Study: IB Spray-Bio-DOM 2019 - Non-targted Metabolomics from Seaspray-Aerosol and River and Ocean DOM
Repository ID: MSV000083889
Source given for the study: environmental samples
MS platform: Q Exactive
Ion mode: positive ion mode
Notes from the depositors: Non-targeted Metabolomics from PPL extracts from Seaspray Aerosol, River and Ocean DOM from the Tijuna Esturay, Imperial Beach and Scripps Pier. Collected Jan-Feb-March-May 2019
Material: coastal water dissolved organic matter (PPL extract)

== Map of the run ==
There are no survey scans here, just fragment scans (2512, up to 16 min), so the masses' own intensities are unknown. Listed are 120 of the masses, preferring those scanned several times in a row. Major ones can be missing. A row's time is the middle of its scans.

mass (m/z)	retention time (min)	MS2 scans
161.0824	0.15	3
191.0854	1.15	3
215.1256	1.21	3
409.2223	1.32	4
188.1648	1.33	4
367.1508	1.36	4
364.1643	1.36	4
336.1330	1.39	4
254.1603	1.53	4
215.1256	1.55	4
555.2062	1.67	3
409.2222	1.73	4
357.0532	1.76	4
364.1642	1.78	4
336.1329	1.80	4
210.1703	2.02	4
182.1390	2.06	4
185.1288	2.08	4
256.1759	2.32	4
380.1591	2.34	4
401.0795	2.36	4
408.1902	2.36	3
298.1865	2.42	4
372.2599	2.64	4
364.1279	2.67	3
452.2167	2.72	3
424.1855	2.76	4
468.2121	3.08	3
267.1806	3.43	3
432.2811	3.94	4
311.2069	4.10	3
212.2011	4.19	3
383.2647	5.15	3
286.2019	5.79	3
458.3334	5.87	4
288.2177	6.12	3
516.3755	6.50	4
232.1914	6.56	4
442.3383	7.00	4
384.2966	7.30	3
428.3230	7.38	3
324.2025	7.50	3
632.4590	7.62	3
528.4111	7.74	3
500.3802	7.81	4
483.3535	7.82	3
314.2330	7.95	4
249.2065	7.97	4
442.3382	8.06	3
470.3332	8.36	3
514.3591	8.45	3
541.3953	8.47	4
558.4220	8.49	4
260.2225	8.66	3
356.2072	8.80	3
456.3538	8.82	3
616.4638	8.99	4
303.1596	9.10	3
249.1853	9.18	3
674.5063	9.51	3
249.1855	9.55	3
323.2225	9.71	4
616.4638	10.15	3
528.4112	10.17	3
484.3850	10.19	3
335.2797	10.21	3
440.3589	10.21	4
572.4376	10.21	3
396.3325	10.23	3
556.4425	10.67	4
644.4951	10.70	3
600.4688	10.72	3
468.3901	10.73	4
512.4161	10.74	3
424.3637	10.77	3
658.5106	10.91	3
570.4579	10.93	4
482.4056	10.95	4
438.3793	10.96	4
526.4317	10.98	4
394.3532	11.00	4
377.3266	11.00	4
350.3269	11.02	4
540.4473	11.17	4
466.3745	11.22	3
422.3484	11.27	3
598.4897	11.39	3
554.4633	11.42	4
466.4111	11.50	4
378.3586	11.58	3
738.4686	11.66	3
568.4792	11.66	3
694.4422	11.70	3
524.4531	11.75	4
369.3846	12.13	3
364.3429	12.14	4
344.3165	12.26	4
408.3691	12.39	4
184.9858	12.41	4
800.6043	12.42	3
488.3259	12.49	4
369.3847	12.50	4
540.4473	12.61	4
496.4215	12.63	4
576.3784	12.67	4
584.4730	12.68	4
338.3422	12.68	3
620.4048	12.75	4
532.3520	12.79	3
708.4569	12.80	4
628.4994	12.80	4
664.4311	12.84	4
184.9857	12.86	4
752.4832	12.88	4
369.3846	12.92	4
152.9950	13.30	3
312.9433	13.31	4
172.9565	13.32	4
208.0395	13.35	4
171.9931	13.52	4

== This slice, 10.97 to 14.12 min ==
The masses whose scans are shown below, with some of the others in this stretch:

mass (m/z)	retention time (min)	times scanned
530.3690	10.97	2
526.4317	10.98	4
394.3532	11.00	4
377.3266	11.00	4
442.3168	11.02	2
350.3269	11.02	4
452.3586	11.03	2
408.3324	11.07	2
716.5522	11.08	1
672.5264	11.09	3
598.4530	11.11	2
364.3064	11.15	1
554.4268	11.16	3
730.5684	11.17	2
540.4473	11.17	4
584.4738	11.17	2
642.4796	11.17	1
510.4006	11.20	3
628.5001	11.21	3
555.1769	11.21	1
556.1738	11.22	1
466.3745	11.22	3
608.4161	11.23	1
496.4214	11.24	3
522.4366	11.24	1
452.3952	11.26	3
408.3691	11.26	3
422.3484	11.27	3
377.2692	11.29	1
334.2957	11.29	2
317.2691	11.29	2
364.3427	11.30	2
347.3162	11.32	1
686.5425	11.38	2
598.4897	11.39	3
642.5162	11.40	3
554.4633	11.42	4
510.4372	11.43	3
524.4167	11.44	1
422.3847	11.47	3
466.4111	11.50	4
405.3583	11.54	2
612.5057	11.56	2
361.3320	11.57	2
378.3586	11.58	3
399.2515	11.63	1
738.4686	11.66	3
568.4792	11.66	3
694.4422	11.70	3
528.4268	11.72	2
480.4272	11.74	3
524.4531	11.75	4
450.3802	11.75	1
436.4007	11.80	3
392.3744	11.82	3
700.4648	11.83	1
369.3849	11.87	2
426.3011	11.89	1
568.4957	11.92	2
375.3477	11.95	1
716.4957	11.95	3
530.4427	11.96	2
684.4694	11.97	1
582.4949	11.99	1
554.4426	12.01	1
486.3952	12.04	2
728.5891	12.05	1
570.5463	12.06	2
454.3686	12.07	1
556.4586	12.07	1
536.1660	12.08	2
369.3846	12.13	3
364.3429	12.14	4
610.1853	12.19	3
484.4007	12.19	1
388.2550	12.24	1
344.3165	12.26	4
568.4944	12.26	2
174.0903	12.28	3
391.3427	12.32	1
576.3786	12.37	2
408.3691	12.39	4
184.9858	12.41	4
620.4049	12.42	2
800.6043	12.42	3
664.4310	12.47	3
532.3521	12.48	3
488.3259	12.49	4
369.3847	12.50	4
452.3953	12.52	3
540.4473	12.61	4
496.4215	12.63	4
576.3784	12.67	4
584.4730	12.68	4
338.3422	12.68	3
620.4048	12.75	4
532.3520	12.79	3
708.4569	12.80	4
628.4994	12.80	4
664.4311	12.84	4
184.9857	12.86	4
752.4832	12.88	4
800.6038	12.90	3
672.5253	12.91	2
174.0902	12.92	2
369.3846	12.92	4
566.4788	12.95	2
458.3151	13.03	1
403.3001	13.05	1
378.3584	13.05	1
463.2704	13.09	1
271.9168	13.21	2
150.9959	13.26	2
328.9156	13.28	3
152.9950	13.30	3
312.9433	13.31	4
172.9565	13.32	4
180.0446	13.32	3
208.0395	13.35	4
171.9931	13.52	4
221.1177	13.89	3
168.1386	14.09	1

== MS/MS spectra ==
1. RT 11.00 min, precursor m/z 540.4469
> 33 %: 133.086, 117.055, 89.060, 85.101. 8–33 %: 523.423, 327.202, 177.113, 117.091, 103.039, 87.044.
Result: C28H62NO8+; most likely C28H58O8 as [M+NH4]+. No structure assigned. Likely class: Organooxygen compounds.
Assigned peaks: 85.101 = C6H13+; 87.044 = C4H7O2+; 103.039 = C4H7O3+; 117.055 = C5H9O3+; 117.091 = C6H13O2+; 327.202 = C14H31O8+

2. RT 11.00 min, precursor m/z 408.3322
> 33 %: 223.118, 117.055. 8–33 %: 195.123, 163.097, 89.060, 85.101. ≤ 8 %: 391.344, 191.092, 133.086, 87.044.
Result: Likely methyl 2-[2-[2-(2-dodecoxyethoxy)ethoxy]ethoxy]acetate, CCCCCCCCCCCCOCCOCCOCCOCC(=O)OC or a close isomer (C21H42O6, [M+NH4]+).
Assigned peaks: 85.101 = C6H13+; 87.044 = C4H7O2+; 117.055 = C5H9O3+; 163.097 = C7H15O4+; 195.123 = C8H19O5+; 223.118 = C9H19O6+ loss of C12H27N

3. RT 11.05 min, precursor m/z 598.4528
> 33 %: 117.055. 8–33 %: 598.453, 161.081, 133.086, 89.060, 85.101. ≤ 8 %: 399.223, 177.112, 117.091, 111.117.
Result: Tentatively CCCCCCCCCCCCCOCCOCCOCCOCCOCCOCCOCCOCC(=O)OC or a related isomer (C30H60O10, [M+NH4]+). Likely class: Carboxylic acids and derivatives.
Assigned peaks: 85.101 = C6H13+; 89.060 = C4H9O2+; 117.055 = C5H9O3+; 161.081 = C7H13O4+; 598.453 = C30H64NO10+ (precursor)

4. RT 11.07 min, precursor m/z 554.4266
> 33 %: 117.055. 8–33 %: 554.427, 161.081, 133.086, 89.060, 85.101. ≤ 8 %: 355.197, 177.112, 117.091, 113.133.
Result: Tentatively CCCCCCCCCCCCCOCCOCCOCCOCCOCCOCCOCC(=O)OC or a related isomer (C28H56O9, [M+NH4]+). Likely class: Carboxylic acids and derivatives.
Assigned peaks: 85.101 = C6H13+; 89.060 = C4H9O2+; 117.055 = C5H9O3+; 117.091 = C6H13O2+; 161.081 = C7H13O4+; 355.197 = C15H31O9+ loss of C13H29N; 554.427 = C28H60NO9+ (precursor)

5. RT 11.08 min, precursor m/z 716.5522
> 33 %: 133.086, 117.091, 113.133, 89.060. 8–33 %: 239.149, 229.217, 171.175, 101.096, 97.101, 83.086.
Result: C36H78NO12+; most likely C36H74O12 as [M+NH4]+. No structure assigned. Likely class: Organooxygen compounds.
Assigned peaks: 83.086 = C6H11+; 89.060 = C4H9O2+; 97.101 = C7H13+; 101.096 = C6H13O+; 113.133 = C8H17+; 117.091 = C6H13O2+; 171.175 = C11H23O+; 229.217 = C14H29O2+; 239.149 = C10H23O6+
Structure candidates for C36H74O12 [M+NH4]+, most likely first: CCCCCCCCOCC(C)OCC(C)OCC(C)OCC(C)OCC(C)OCC(C)OCCOCCOCCOCCOCCO (in silico) 19%; none of these 81%

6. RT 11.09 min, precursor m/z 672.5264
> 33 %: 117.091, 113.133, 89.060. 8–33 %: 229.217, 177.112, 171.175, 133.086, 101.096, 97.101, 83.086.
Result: C34H74NO11+; most likely C34H70O11 as [M+NH4]+. No structure assigned. Likely class: Organooxygen compounds.
Assigned peaks: 83.086 = C6H11+; 89.060 = C4H9O2+; 97.101 = C7H13+; 101.096 = C6H13O+; 113.133 = C8H17+; 117.091 = C6H13O2+; 171.175 = C11H23O+; 177.112 = C8H17O4+; 229.217 = C14H29O2+
Structure candidates for C34H70O11 [M+NH4]+, most likely first: CCCCCCCCOCC(C)OCC(C)OCC(C)OCC(C)OCC(C)OCC(C)OCCOCCOCCOCCO (in silico) 19%; none of these 81%

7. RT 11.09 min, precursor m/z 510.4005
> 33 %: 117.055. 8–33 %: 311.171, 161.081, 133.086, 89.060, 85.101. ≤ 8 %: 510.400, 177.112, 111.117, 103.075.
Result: Tentatively CCCCCCCCCCCCCOCCOCCOCCOCCOCCOCC(=O)OC or a related isomer (C26H52O8, [M+NH4]+). Likely class: Carboxylic acids and derivatives.
Assigned peaks: 85.101 = C6H13+; 89.060 = C4H9O2+; 117.055 = C5H9O3+; 161.081 = C7H13O4+; 311.171 = C13H27O8+ loss of C13H29N; 510.400 = C26H56NO8+ (precursor)

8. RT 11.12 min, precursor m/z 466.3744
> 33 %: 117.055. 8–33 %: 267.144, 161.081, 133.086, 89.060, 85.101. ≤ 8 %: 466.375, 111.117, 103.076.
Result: Tentatively CCCCCCCCCCCCCOCCOCCOCCOCCOCC(=O)OC or a related isomer (C24H48O7, [M+NH4]+). Likely class: Carboxylic acids and derivatives.
Assigned peaks: 85.101 = C6H13+; 103.076 = C5H11O2+; 117.055 = C5H9O3+; 161.081 = C7H13O4+; 267.144 = C11H23O7+ loss of C13H29N; 466.375 = C24H52NO7+ (precursor)

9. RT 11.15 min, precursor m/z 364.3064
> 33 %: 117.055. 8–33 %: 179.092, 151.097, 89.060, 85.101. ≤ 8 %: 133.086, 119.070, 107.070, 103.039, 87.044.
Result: Tentatively methyl 2-[2-(2-dodecoxyethoxy)ethoxy]acetate, CCCCCCCCCCCCOCCOCCOCC(=O)OC or a related isomer (C19H38O5, [M+NH4]+).
Assigned peaks: 85.101 = C6H13+; 87.044 = C4H7O2+; 107.070 = C4H11O3+; 117.055 = C5H9O3+; 119.070 = C5H11O3+; 151.097 = C6H15O4+; 179.092 = C7H15O5+ loss of C12H27N

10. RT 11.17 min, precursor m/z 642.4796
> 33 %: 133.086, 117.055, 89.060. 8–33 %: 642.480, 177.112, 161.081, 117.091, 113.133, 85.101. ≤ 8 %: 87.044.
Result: Tentatively CCCCCCCCCCCCCOCCOCCOCCOCCOCCOCCOCCOCCOCC(=O)OC or a related isomer (C32H64O11, [M+NH4]+). Likely class: Carboxylic acids and derivatives.
Assigned peaks: 85.101 = C6H13+; 87.044 = C4H7O2+; 89.060 = C4H9O2+; 113.133 = C8H17+; 117.055 = C5H9O3+; 117.091 = C6H13O2+; 161.081 = C7H13O4+; 177.112 = C8H17O4+; 642.480 = C32H68NO11+ (precursor)

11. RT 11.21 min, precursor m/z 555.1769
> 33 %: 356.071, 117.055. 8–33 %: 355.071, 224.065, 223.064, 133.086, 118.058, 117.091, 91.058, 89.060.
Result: Fragments with one fitting formula: 117.091 C6H13O2+, 117.055 C5H9O3+, 89.060 C4H9O2+. Commonly read as 89.060 (polyethylene glycol unit), though other structures fit. No formula scored well. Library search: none.

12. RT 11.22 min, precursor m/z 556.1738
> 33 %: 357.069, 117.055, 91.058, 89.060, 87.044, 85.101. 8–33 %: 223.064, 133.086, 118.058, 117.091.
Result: Fragments with one fitting formula: 117.091 C6H13O2+, 117.055 C5H9O3+, 89.060 C4H9O2+, 87.044 C4H7O2+, 85.101 C6H13+. Commonly read as 89.060 (polyethylene glycol unit), though other structures fit. No formula scored well. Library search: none.

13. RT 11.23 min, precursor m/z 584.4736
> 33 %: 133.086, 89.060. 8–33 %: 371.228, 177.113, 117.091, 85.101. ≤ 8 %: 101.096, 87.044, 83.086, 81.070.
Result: Tentatively CCCCCCCCCCCCCCOCCOCCOCCOCCOCCOCCOCCOCCO or a related isomer (C30H62O9, [M+NH4]+). Likely class: Organooxygen compounds.
Assigned peaks: 81.070 = C6H9+; 83.086 = C6H11+; 85.101 = C6H13+; 87.044 = C4H7O2+; 89.060 = C4H9O2+; 101.096 = C6H13O+; 117.091 = C6H13O2+; 177.113 = C8H17O4+; 371.228 = C16H35O9+
Structure candidates for C30H62O9 [M+NH4]+, most likely first: CCCCCCCCCCCCCCOCCOCCOCCOCCOCCOCCOCCOCCO 34%; none of these 66%

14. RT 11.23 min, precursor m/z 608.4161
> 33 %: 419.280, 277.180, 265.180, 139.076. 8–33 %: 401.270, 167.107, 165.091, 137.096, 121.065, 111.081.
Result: C34H58NO8+; most likely C34H54O8 as [M+NH4]+. No structure assigned.
Assigned peaks: 111.081 = C7H11O+; 121.065 = C8H9O+; 137.096 = C9H13O+; 139.076 = C8H11O2+; 165.091 = C10H13O2+; 167.107 = C10H15O2+; 265.180 = C16H25O3+; 277.180 = C17H25O3+; 401.270 = C25H37O4+; 419.280 = C25H39O5+ loss of C9H19NO3

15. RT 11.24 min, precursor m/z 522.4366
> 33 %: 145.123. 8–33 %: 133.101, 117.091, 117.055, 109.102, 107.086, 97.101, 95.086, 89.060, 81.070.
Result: Ranked ion formulas (unconfirmed): C28H60NO7+ 0.80. Assuming C28H60NO7+: assigned product ions: 145.123 C8H17O2+, 117.091 C6H13O2+, 117.055 C5H9O3+, 109.102 C8H13+, 107.086 C8H11+, 97.101 C7H13+, 95.086 C7H11+, 81.070 C6H9+. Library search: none.

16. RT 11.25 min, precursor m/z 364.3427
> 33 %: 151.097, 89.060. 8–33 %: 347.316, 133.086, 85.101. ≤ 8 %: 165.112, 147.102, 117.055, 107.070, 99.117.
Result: Tentatively 2-[2-(2-tetradecoxyethoxy)ethoxy]ethanol, CCCCCCCCCCCCCCOCCOCCOCCO or a related isomer (C20H42O4, [M+NH4]+). Likely class: Organooxygen compounds.
Assigned peaks: 85.101 = C6H13+; 107.070 = C4H11O3+; 117.055 = C5H9O3+; 151.097 = C6H15O4+; 165.112 = C7H17O4+ loss of C13H29N; 347.316 = C20H43O4+ loss of NH3
Structure candidates for C20H42O4 [M+NH4]+, most likely first: 2-[2-(2-tetradecoxyethoxy)ethoxy]ethanol, CCCCCCCCCCCCCCOCCOCCOCCO 45%; none of these 55%

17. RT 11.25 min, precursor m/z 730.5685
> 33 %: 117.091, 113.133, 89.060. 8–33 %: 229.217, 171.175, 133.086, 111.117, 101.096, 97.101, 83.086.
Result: C37H80NO12+; most likely C37H76O12 as [M+NH4]+. No structure assigned. Likely class: Organooxygen compounds.
Assigned peaks: 83.086 = C6H11+; 89.060 = C4H9O2+; 97.101 = C7H13+; 101.096 = C6H13O+; 111.117 = C8H15+; 113.133 = C8H17+; 117.091 = C6H13O2+; 171.175 = C11H23O+; 229.217 = C14H29O2+
Structure candidates for C37H76O12 [M+NH4]+, most likely first: CCCCCCCCOCC(C)OCC(C)OCC(C)OCC(C)OCC(C)OCC(C)OCC(C)OCCOCCOCCOCCO (in silico) 15%; none of these 85%

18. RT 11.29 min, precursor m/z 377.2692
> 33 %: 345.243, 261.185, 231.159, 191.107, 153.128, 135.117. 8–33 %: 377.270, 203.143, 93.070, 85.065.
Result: Composition C23H37O4+; not identified further.
Assigned peaks: 85.065 = C5H9O+; 93.070 = C7H9+; 135.117 = C10H15+; 153.128 = C10H17O+; 191.107 = C12H15O2+ loss of C11H22O2; 203.143 = C14H19O+ loss of C9H18O3; 231.159 = C12H23O4+ loss of C11H14; 261.185 = C17H25O2+ loss of C6H12O2; 345.243 = C22H33O3+ loss of CH4O; 377.270 = C23H37O4+ (precursor)

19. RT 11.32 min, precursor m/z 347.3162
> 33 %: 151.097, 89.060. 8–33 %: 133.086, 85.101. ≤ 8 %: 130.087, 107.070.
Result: Comes out with scan 16, and the two masses fit one molecule, C20H42O4, as [M+NH4]+ there and [M+H]+ here. Likely 2-[2-(2-tetradecoxyethoxy)ethoxy]ethanol, CCCCCCCCCCCCCCOCCOCCOCCO or a close isomer (C20H42O4, [M+H]+). Likely class: Organooxygen compounds.
Assigned peaks: 85.101 = C6H13+; 107.070 = C4H11O3+; 151.097 = C6H15O4+ loss of C14H28

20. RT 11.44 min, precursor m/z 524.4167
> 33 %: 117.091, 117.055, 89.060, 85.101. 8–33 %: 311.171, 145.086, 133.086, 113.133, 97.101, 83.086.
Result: C27H58NO8+; most likely C27H54O8 as [M+NH4]+. No structure assigned.
Assigned peaks: 83.086 = C6H11+; 85.101 = C6H13+; 97.101 = C7H13+; 113.133 = C8H17+; 117.055 = C5H9O3+; 117.091 = C6H13O2+; 145.086 = C7H13O3+; 311.171 = C13H27O8+

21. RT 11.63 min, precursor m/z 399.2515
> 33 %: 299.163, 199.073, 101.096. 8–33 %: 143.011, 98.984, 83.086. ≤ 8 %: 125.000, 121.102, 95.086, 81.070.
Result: C18H39O7P, [M+H]+: Tri(butoxyethyl)phosphate or an isomer (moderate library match). CCCCOCCOP(=O)(OCCOCCCC)OCCOCCCC. Compound class: Organic phosphoric acids and derivatives.
Assigned peaks: 83.086 = C6H11+; 98.984 = H4O4P+; 101.096 = C6H13O+; 125.000 = C2H6O4P+; 143.011 = C2H8O5P+; 199.073 = C6H16O5P+; 299.163 = C12H28O6P+ loss of C6H12O

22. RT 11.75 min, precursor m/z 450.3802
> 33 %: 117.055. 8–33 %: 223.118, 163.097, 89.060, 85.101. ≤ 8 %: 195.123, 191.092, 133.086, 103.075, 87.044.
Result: Likely methyl 2-[2-[2-(2-pentadecoxyethoxy)ethoxy]ethoxy]acetate, CCCCCCCCCCCCCCCOCCOCCOCCOCC(=O)OC or a close isomer (C24H48O6, [M+NH4]+).
Assigned peaks: 85.101 = C6H13+; 87.044 = C4H7O2+; 117.055 = C5H9O3+; 163.097 = C7H15O4+; 195.123 = C8H19O5+; 223.118 = C9H19O6+

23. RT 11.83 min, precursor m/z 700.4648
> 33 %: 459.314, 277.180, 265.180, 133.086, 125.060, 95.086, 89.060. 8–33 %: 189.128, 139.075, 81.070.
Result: Ranked ion formulas (unconfirmed): C37H66NO11+ 0.70. Assuming C37H66NO11+: peaks explained: 277.180 C17H25O3+, 265.180 C16H25O3+, 189.128 C13H17O+, 139.075 C8H11O2+, 125.060 C7H9O2+, 95.086 C7H11+, 81.070 C6H9+. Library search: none.

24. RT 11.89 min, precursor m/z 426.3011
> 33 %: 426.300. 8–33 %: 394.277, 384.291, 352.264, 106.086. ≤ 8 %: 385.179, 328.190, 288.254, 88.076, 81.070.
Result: Best ion formula, uncertain: C27H40NO3+.
Assigned peaks: 81.070 = C6H9+; 88.076 = C4H10NO+; 106.086 = C4H12NO2+; 288.254 = C16H34NO3+ loss of C11H6; 328.190 = C20H26NO3+ loss of C7H14; 352.264 = C24H34NO+ loss of C3H6O2; 384.291 = C25H38NO2+ loss of C2H2O; 426.300 = C27H40NO3+ (precursor)

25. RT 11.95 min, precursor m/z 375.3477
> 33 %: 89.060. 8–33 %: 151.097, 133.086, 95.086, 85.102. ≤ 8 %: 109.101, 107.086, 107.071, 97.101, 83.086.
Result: C22H47O4+; most likely C22H46O4 as [M+H]+. No structure assigned.
Assigned peaks: 83.086 = C6H11+; 85.102 = C6H13+; 95.086 = C7H11+; 97.101 = C7H13+; 107.071 = C4H11O3+; 107.086 = C8H11+; 109.101 = C8H13+; 151.097 = C6H15O4+
Structure candidates for C22H46O4 [M+H]+, most likely first: 2-[2-(2-hexadecoxyethoxy)ethoxy]ethanol, CCCCCCCCCCCCCCCCOCCOCCOCCO 46%; none of these 54%

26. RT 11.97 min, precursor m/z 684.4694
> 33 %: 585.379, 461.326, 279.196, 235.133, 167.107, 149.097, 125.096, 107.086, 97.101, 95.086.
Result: Composition C37H66NO10+; not identified further.
Assigned peaks: 95.086 = C7H11+; 97.101 = C7H13+; 107.086 = C8H11+; 125.096 = C8H13O+; 149.097 = C10H13O+; 167.107 = C10H15O2+; 235.133 = C14H19O3+; 279.196 = C17H27O3+; 461.326 = C28H45O5+; 585.379 = C35H53O7+

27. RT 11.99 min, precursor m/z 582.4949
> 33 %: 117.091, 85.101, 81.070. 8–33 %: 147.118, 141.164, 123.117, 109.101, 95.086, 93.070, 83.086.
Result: C31H68NO8+; most likely C31H64O8 as [M+NH4]+. No structure assigned. Likely class: Organooxygen compounds.
Assigned peaks: 81.070 = C6H9+; 83.086 = C6H11+; 85.101 = C6H13+; 93.070 = C7H9+; 95.086 = C7H11+; 109.101 = C8H13+; 117.091 = C6H13O2+; 123.117 = C9H15+; 141.164 = C10H21+; 147.118 = C11H15+
Structure candidates for C31H64O8 [M+NH4]+, most likely first: CCCCCCCCCCOCC(C)OCC(C)OCC(C)OCC(C)OCC(C)OCC(C)OCC(C)O (in silico) 12%; none of these 88%

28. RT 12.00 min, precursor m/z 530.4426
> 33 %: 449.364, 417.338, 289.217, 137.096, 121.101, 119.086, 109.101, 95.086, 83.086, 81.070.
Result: C30H60NO6+; most likely C30H56O6 as [M+NH4]+. No structure assigned.
Assigned peaks: 81.070 = C6H9+; 83.086 = C6H11+; 95.086 = C7H11+; 109.101 = C8H13+; 119.086 = C9H11+; 121.101 = C9H13+; 137.096 = C9H13O+; 289.217 = C19H29O2+; 417.338 = C27H45O3+; 449.364 = C28H49O4+

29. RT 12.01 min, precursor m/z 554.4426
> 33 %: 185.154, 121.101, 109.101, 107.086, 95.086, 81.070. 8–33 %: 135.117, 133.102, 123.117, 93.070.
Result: Best ion formula, uncertain: C32H60NO6+. The call may need more than this one scan.
Assigned peaks: 81.070 = C6H9+; 93.070 = C7H9+; 95.086 = C7H11+; 107.086 = C8H11+; 109.101 = C8H13+; 121.101 = C9H13+; 123.117 = C9H15+; 135.117 = C10H15+; 185.154 = C11H21O2+

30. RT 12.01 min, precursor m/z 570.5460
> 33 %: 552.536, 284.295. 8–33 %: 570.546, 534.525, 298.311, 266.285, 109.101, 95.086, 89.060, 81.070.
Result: C35H72NO4+; most likely C35H71NO4 as [M+H]+. No structure assigned.
Assigned peaks: 81.070 = C6H9+; 95.086 = C7H11+; 109.101 = C8H13+; 266.285 = C18H36N+; 284.295 = C18H38NO+; 298.311 = C19H40NO+; 534.525 = C35H68NO2+ loss of 2 H2O; 552.536 = C35H70NO3+ loss of H2O; 570.546 = C35H72NO4+ (precursor)

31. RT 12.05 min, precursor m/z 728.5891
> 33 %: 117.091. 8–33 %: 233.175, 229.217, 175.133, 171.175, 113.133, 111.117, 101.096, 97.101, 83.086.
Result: C38H82NO11+; most likely C38H78O11 as [M+NH4]+. No structure assigned. Likely class: Organooxygen compounds.
Assigned peaks: 83.086 = C6H11+; 97.101 = C7H13+; 101.096 = C6H13O+; 111.117 = C8H15+; 113.133 = C8H17+; 117.091 = C6H13O2+; 171.175 = C11H23O+; 175.133 = C9H19O3+; 229.217 = C14H29O2+; 233.175 = C12H25O4+
Structure candidates for C38H78O11 [M+NH4]+, most likely first: CCCCCCCCOC(C)COC(C)COC(C)COC(C)COC(C)COC(C)COC(C)COC(C)COC(C)COC(C)CO 16%; CCCCCCCCOCC(C)OCC(C)OCC(C)OCC(C)OCC(C)OCC(C)OCC(C)OCC(C)OCC(C)OCC(C)O (in silico) 11%; none of these 73%

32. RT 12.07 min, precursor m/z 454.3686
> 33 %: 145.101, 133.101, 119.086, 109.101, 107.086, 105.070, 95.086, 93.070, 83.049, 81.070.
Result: Composition C30H48NO2+; not identified further.
Assigned peaks: 81.070 = C6H9+; 83.049 = C5H7O+; 93.070 = C7H9+; 95.086 = C7H11+; 105.070 = C8H9+; 107.086 = C8H11+; 109.101 = C8H13+; 119.086 = C9H11+; 145.101 = C11H13+

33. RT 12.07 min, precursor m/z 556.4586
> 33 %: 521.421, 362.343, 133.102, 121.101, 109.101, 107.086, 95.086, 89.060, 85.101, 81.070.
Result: Best ion formula, uncertain: C32H62NO6+. The call may need more than this one scan.
Assigned peaks: 81.070 = C6H9+; 85.101 = C6H13+; 95.086 = C7H11+; 107.086 = C8H11+; 109.101 = C8H13+; 121.101 = C9H13+; 362.343 = C24H44NO+ loss of C8H18O5; 521.421 = C32H57O5+ loss of H2O + NH3

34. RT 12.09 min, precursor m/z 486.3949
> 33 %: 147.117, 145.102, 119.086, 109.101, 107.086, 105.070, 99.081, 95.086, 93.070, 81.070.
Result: Composition C31H52NO3+; not identified further. Likely class: Prenol lipids.
Assigned peaks: 81.070 = C6H9+; 93.070 = C7H9+; 95.086 = C7H11+; 99.081 = C6H11O+; 105.070 = C8H9+; 107.086 = C8H11+; 109.101 = C8H13+; 119.086 = C9H11+; 145.102 = C11H13+; 147.117 = C11H15+

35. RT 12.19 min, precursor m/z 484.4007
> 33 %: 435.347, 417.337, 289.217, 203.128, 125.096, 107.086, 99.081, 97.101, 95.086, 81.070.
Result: C28H54NO5+; most likely C28H50O5 as [M+NH4]+. No structure assigned.
Assigned peaks: 81.070 = C6H9+; 95.086 = C7H11+; 97.101 = C7H13+; 99.081 = C6H11O+; 107.086 = C8H11+; 125.096 = C8H13O+; 203.128 = C10H19O4+; 417.337 = C27H45O3+; 435.347 = C27H47O4+

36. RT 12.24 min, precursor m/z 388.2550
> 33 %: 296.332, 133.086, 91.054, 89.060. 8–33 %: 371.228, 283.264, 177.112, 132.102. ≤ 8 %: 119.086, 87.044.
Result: Likely Octaethylene glycol, OCCOCCOCCOCCOCCOCCOCCOCCO or a close isomer (C16H34O9, [M+NH4]+). Likely class: Organooxygen compounds.
Assigned peaks: 87.044 = C4H7O2+; 89.060 = C4H9O2+; 91.054 = C7H7+; 119.086 = C9H11+; 177.112 = C8H17O4+; 371.228 = C16H35O9+ loss of NH3
Structure candidates for C16H34O9 [M+NH4]+, most likely first: Octaethylene glycol, OCCOCCOCCOCCOCCOCCOCCOCCO 39%; OCCOCCOCC(COCCOCCO)COCCOCCO 3%; none of these 58%

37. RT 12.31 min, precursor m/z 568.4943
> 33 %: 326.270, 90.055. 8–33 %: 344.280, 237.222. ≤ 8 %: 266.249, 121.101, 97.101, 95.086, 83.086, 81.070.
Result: Composition C34H66NO5+; not identified further. Likely class: Carboxylic acids and derivatives.
Assigned peaks: 81.070 = C6H9+; 83.086 = C6H11+; 90.055 = C3H8NO2+; 95.086 = C7H11+; 97.101 = C7H13+; 121.101 = C9H13+; 237.222 = C16H29O+; 266.249 = C17H32NO+; 326.270 = C19H36NO3+; 344.280 = C19H38NO4+

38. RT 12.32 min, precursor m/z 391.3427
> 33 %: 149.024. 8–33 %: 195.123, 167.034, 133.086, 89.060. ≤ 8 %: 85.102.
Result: Composition C22H47O5+; not identified further.

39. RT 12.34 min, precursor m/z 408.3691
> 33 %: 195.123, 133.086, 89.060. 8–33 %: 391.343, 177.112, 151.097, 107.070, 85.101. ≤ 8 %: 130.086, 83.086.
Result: C22H50NO5+; most likely C22H46O5 as [M+NH4]+. No structure assigned. Likely class: Organooxygen compounds.
Assigned peaks: 85.101 = C6H13+; 107.070 = C4H11O3+; 151.097 = C6H15O4+; 195.123 = C8H19O5+; 391.343 = C22H47O5+ loss of NH3
Structure candidates for C22H46O5 [M+NH4]+, most likely first: 2-[2-[2-(2-tetradecoxyethoxy)ethoxy]ethoxy]ethanol, CCCCCCCCCCCCCCOCCOCCOCCOCCO 61%; none of these 39%

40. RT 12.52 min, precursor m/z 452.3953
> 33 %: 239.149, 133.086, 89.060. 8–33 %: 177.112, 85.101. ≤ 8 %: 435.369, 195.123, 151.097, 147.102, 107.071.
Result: C24H54NO6+; most likely C24H50O6 as [M+NH4]+. No structure assigned. Likely class: Organooxygen compounds.
Assigned peaks: 85.101 = C6H13+; 151.097 = C6H15O4+; 195.123 = C8H19O5+; 239.149 = C10H23O6+; 435.369 = C24H51O6+ loss of NH3
Structure candidates for C24H50O6 [M+NH4]+, most likely first: CCCCCCCCCCCCCCOCCOCCOCCOCCOCCO 55%; none of these 45%

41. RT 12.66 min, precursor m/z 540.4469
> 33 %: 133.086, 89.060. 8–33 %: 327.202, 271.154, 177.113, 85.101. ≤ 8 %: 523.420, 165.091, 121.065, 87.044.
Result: C28H62NO8+; most likely C28H58O8 as [M+NH4]+. No structure assigned.
Assigned peaks: 85.101 = C6H13+; 121.065 = C8H9O+; 271.154 = C14H23O5+; 327.202 = C14H31O8+; 523.420 = C28H59O8+ loss of NH3
Structure candidates for C28H58O8 [M+NH4]+, most likely first: CCCCCCCCCCCCCCOCCOCCOCCOCCOCCOCCOCCO 56%; none of these 44%

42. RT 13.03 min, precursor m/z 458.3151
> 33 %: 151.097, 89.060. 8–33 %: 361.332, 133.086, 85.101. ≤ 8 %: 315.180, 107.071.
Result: Tentatively 2-[2-(2-pentadecoxyethoxy)ethoxy]ethyl hydrogen sulfate, CCCCCCCCCCCCCCCOCCOCCOCCOS(=O)(=O)O or a related isomer (C21H44O7S, [M+NH4]+). Likely class: Organic sulfuric acids and derivatives. A better scan would help confirm this.
Assigned peaks: 85.101 = C6H13+; 89.060 = C4H9O2+; 151.097 = C6H15O4+; 361.332 = C21H45O4+ loss of H3NO3S

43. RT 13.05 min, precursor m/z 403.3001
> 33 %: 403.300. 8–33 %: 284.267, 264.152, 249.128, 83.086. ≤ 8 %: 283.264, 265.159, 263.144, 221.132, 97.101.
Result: Best ion formula, uncertain: C29H39O+.
Assigned peaks: 83.086 = C6H11+; 97.101 = C7H13+; 221.132 = C17H17+ loss of C12H22O; 249.128 = C18H17O+ loss of C11H22; 263.144 = C19H19O+ loss of C10H20; 264.152 = C19H20O+•; 265.159 = C19H21O+ loss of C10H18; 403.300 = C29H39O+ (precursor)

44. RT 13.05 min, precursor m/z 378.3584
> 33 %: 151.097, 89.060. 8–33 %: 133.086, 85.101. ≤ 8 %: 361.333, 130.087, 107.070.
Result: Tentatively 2-[2-(2-pentadecoxyethoxy)ethoxy]ethanol, CCCCCCCCCCCCCCCOCCOCCOCCO or a related isomer (C21H44O4, [M+NH4]+).
Assigned peaks: 85.101 = C6H13+; 107.070 = C4H11O3+; 151.097 = C6H15O4+

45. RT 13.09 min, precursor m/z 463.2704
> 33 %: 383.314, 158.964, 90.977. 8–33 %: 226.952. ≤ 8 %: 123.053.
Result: Comes out with scan 42, and together they fit one molecule, C21H44O7S, as [M+NH4]+ there and [M+Na]+ here. That would make the ion C21H44NaO7S+.

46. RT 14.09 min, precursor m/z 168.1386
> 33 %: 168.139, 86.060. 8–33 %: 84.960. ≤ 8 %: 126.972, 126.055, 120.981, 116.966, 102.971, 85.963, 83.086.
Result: C10H18NO+; most likely C10H17NO as [M+H]+. No structure assigned.
Assigned peaks: 83.086 = C6H11+ loss of C4H7NO; 86.060 = C4H8NO+ loss of C6H10; 168.139 = C10H18NO+ (precursor)
Structure candidates for C10H17NO [M+H]+, most likely first: 1-Cyclohexylpyrrolidin-2-one, O=C1CCCN1C1CCCCC1 12%; none of these 88%

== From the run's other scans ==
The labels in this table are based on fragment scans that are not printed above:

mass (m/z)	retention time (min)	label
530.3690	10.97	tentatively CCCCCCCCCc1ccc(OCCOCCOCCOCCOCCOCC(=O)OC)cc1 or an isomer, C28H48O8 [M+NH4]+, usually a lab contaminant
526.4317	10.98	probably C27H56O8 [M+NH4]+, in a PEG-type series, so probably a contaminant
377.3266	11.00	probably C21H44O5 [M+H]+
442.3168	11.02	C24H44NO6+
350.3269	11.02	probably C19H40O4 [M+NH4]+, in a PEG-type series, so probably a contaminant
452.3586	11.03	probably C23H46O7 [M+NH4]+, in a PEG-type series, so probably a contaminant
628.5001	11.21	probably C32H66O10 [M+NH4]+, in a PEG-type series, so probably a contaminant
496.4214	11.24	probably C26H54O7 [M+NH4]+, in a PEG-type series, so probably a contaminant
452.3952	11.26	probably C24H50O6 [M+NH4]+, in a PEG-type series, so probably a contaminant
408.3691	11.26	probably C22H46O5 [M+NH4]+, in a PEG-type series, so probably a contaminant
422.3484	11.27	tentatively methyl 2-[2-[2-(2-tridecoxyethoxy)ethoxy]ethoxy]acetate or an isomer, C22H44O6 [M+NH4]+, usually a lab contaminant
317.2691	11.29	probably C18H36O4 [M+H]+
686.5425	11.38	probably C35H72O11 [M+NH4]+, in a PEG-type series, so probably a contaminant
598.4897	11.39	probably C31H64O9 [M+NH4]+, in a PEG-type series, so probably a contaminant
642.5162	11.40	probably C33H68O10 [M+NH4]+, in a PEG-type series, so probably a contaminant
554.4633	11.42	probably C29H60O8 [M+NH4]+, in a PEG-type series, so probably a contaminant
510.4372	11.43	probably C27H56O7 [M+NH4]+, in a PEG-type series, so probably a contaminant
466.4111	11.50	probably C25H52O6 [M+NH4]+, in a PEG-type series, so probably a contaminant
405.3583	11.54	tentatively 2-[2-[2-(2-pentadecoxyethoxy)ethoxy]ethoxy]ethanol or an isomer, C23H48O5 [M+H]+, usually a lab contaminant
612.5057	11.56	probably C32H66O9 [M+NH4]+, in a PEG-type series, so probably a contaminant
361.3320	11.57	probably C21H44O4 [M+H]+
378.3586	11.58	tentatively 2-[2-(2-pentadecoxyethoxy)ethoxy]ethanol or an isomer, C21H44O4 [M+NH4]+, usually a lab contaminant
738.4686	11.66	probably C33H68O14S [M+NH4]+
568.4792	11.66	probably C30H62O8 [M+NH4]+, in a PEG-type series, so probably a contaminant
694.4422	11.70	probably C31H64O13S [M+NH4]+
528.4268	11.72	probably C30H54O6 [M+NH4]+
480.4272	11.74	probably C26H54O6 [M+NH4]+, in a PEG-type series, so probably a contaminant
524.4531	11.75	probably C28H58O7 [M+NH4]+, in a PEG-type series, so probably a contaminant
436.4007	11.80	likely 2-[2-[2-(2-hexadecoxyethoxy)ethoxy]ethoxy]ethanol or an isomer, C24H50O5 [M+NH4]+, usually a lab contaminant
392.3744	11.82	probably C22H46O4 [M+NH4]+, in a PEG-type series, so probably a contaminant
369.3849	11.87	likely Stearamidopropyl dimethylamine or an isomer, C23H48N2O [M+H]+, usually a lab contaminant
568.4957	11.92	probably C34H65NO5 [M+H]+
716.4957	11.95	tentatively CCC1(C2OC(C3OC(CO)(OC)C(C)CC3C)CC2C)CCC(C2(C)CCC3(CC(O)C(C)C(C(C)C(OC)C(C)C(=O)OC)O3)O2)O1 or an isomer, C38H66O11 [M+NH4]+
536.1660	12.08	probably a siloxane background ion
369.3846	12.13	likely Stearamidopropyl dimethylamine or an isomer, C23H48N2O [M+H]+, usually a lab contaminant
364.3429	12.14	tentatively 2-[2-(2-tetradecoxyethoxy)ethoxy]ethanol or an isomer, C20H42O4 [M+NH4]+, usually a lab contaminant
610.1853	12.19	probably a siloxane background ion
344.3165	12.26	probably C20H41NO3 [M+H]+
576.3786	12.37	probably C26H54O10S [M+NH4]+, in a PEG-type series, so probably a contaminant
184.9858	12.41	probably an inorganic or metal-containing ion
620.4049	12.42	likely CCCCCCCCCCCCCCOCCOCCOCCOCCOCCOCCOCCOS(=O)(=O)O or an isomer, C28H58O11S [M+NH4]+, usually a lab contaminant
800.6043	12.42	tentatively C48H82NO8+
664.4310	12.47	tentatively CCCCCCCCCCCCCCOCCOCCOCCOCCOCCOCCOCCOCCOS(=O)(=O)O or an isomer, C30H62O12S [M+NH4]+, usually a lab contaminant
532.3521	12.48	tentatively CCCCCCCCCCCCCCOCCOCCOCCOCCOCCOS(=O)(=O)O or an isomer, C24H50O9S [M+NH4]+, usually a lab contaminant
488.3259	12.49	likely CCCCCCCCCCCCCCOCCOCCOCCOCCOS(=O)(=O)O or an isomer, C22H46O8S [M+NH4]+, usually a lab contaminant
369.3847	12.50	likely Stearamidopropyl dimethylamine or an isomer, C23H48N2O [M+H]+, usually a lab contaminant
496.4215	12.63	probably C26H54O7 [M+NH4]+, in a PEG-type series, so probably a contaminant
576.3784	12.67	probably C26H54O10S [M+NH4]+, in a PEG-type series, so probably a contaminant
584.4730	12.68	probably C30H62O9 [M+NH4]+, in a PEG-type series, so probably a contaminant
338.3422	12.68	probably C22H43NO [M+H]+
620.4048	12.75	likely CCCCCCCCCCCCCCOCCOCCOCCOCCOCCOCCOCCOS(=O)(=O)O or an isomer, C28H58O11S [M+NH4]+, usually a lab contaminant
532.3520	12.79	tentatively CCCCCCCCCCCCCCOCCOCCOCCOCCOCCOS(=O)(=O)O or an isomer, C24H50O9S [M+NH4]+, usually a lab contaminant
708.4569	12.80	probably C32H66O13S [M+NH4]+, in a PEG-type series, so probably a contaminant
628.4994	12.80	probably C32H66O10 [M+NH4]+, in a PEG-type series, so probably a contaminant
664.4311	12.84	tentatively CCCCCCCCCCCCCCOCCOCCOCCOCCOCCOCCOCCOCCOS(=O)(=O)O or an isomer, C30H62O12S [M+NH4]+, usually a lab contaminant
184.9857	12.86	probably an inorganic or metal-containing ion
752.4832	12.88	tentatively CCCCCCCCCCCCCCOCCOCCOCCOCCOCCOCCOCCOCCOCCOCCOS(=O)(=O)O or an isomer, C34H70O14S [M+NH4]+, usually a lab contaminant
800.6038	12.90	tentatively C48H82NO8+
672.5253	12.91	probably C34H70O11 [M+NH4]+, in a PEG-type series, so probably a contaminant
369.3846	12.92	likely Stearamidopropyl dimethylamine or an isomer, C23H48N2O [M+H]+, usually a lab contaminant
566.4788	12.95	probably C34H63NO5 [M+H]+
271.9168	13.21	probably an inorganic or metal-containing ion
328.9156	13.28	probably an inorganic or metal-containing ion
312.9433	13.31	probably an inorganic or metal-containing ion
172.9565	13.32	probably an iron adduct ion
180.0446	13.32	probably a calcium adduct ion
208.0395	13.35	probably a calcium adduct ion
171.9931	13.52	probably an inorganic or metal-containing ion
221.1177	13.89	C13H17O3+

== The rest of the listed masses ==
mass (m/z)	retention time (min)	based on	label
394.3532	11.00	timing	probably [M+NH4]+ of the molecule that gives 377.3266 (C21H44O5)
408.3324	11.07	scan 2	likely methyl 2-[2-[2-(2-dodecoxyethoxy)ethoxy]ethoxy]acetate or an isomer, C21H42O6 [M+NH4]+, usually a lab contaminant
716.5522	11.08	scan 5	probably C36H74O12 [M+NH4]+, in a PEG-type series, so probably a contaminant
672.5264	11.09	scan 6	probably C34H70O11 [M+NH4]+, in a PEG-type series, so probably a contaminant
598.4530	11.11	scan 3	tentatively CCCCCCCCCCCCCOCCOCCOCCOCCOCCOCCOCCOCC(=O)OC or an isomer, C30H60O10 [M+NH4]+, usually a lab contaminant
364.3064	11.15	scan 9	tentatively methyl 2-[2-(2-dodecoxyethoxy)ethoxy]acetate or an isomer, C19H38O5 [M+NH4]+, usually a lab contaminant
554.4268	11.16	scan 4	tentatively CCCCCCCCCCCCCOCCOCCOCCOCCOCCOCCOCC(=O)OC or an isomer, C28H56O9 [M+NH4]+, usually a lab contaminant
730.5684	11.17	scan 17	probably C37H76O12 [M+NH4]+, in a PEG-type series, so probably a contaminant
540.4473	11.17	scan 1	probably C28H58O8 [M+NH4]+, in a PEG-type series, so probably a contaminant
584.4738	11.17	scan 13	tentatively CCCCCCCCCCCCCCOCCOCCOCCOCCOCCOCCOCCOCCO or an isomer, C30H62O9 [M+NH4]+, usually a lab contaminant
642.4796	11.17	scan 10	tentatively CCCCCCCCCCCCCOCCOCCOCCOCCOCCOCCOCCOCCOCC(=O)OC or an isomer, C32H64O11 [M+NH4]+, usually a lab contaminant
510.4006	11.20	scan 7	tentatively CCCCCCCCCCCCCOCCOCCOCCOCCOCCOCC(=O)OC or an isomer, C26H52O8 [M+NH4]+, usually a lab contaminant
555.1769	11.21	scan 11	no label
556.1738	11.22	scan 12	no label
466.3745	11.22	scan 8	tentatively CCCCCCCCCCCCCOCCOCCOCCOCCOCC(=O)OC or an isomer, C24H48O7 [M+NH4]+, usually a lab contaminant
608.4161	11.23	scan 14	probably C34H54O8 [M+NH4]+
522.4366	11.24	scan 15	no label
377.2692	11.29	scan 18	C23H37O4+
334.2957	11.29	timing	probably [M+NH4]+ of the molecule that gives 317.2691 (C18H36O4)
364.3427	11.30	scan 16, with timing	probably [M+NH4]+ of the molecule that gives 347.3162 (likely 2-[2-(2-tetradecoxyethoxy)ethoxy]ethanol or an isomer), usually a lab contaminant
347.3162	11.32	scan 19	likely 2-[2-(2-tetradecoxyethoxy)ethoxy]ethanol or an isomer, C20H42O4 [M+H]+, usually a lab contaminant
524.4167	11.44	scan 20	probably C27H54O8 [M+NH4]+, in a PEG-type series, so probably a contaminant
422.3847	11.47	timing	probably [M+NH4]+ of the molecule that gives 405.3583 (C23H48O5), usually a lab contaminant
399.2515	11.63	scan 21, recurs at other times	tentatively Tri(butoxyethyl)phosphate or an isomer, C18H39O7P [M+H]+, usually a lab contaminant (perhaps background, or a peak's tail)
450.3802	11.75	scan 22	likely methyl 2-[2-[2-(2-pentadecoxyethoxy)ethoxy]ethoxy]acetate or an isomer, C24H48O6 [M+NH4]+, usually a lab contaminant
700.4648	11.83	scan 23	no label
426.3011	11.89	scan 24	tentatively C27H40NO3+
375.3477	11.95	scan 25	probably C22H46O4 [M+H]+
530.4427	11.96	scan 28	probably C30H56O6 [M+NH4]+
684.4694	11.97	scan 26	C37H66NO10+
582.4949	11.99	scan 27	probably C31H64O8 [M+NH4]+
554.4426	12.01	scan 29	tentatively C32H60NO6+
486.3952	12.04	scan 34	C31H52NO3+
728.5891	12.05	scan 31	probably C38H78O11 [M+NH4]+
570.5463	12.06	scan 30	probably C35H71NO4 [M+H]+
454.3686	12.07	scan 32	C30H48NO2+
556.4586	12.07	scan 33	tentatively C32H62NO6+
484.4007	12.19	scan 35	probably C28H50O5 [M+NH4]+
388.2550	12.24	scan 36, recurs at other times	likely Octaethylene glycol or an isomer, C16H34O9 [M+NH4]+, usually a lab contaminant (perhaps background, or a peak's tail)
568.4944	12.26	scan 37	C34H66NO5+
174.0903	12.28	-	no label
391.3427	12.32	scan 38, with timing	probably [M+H]+ of the molecule that gives 408.3691 (C22H46O5), in a PEG-type series, so probably a contaminant
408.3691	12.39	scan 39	probably C22H46O5 [M+NH4]+, in a PEG-type series, so probably a contaminant
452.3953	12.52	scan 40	probably C24H50O6 [M+NH4]+, in a PEG-type series, so probably a contaminant
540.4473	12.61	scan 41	probably C28H58O8 [M+NH4]+, in a PEG-type series, so probably a contaminant
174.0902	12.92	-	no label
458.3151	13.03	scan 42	tentatively 2-[2-(2-pentadecoxyethoxy)ethoxy]ethyl hydrogen sulfate or an isomer, C21H44O7S [M+NH4]+, usually a lab contaminant
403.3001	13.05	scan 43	tentatively C29H39O+
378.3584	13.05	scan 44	tentatively 2-[2-(2-pentadecoxyethoxy)ethoxy]ethanol or an isomer, C21H44O4 [M+NH4]+, usually a lab contaminant
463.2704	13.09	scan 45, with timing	probably [M+Na]+ of the molecule that gives 458.3151 (C21H44O7S), usually a lab contaminant
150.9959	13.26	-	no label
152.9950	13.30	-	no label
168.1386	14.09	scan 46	probably C10H17NO [M+H]+

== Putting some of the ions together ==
- At 11.00 min, 2 masses probably come from one molecule, C21H44O5: 377.3266 [M+H]+ and 394.3532 [M+NH4]+.
- At 11.29 min, 2 masses probably come from one molecule, C18H36O4: 317.2691 [M+H]+ and 334.2957 [M+NH4]+.
- At 11.32 min, 2 masses probably come from one molecule, likely 2-[2-(2-tetradecoxyethoxy)ethoxy]ethanol or an isomer (C20H42O4), usually a lab contaminant: 347.3162 [M+H]+ and 364.3427 [M+NH4]+.
- At 11.54 min, 2 masses probably come from one molecule, tentatively 2-[2-[2-(2-pentadecoxyethoxy)ethoxy]ethoxy]ethanol or an isomer (C23H48O5), usually a lab contaminant: 405.3583 [M+H]+ and 422.3847 [M+NH4]+.
- At 12.39 min, 2 masses probably come from one molecule, C22H46O5, in a PEG-type series, so probably a contaminant: 408.3691 [M+NH4]+ and 391.3427 [M+H]+.
- At 13.03 min, 2 masses probably come from one molecule, tentatively 2-[2-(2-pentadecoxyethoxy)ethoxy]ethyl hydrogen sulfate or an isomer (C21H44O7S), usually a lab contaminant: 458.3151 [M+NH4]+ and 463.2704 [M+Na]+.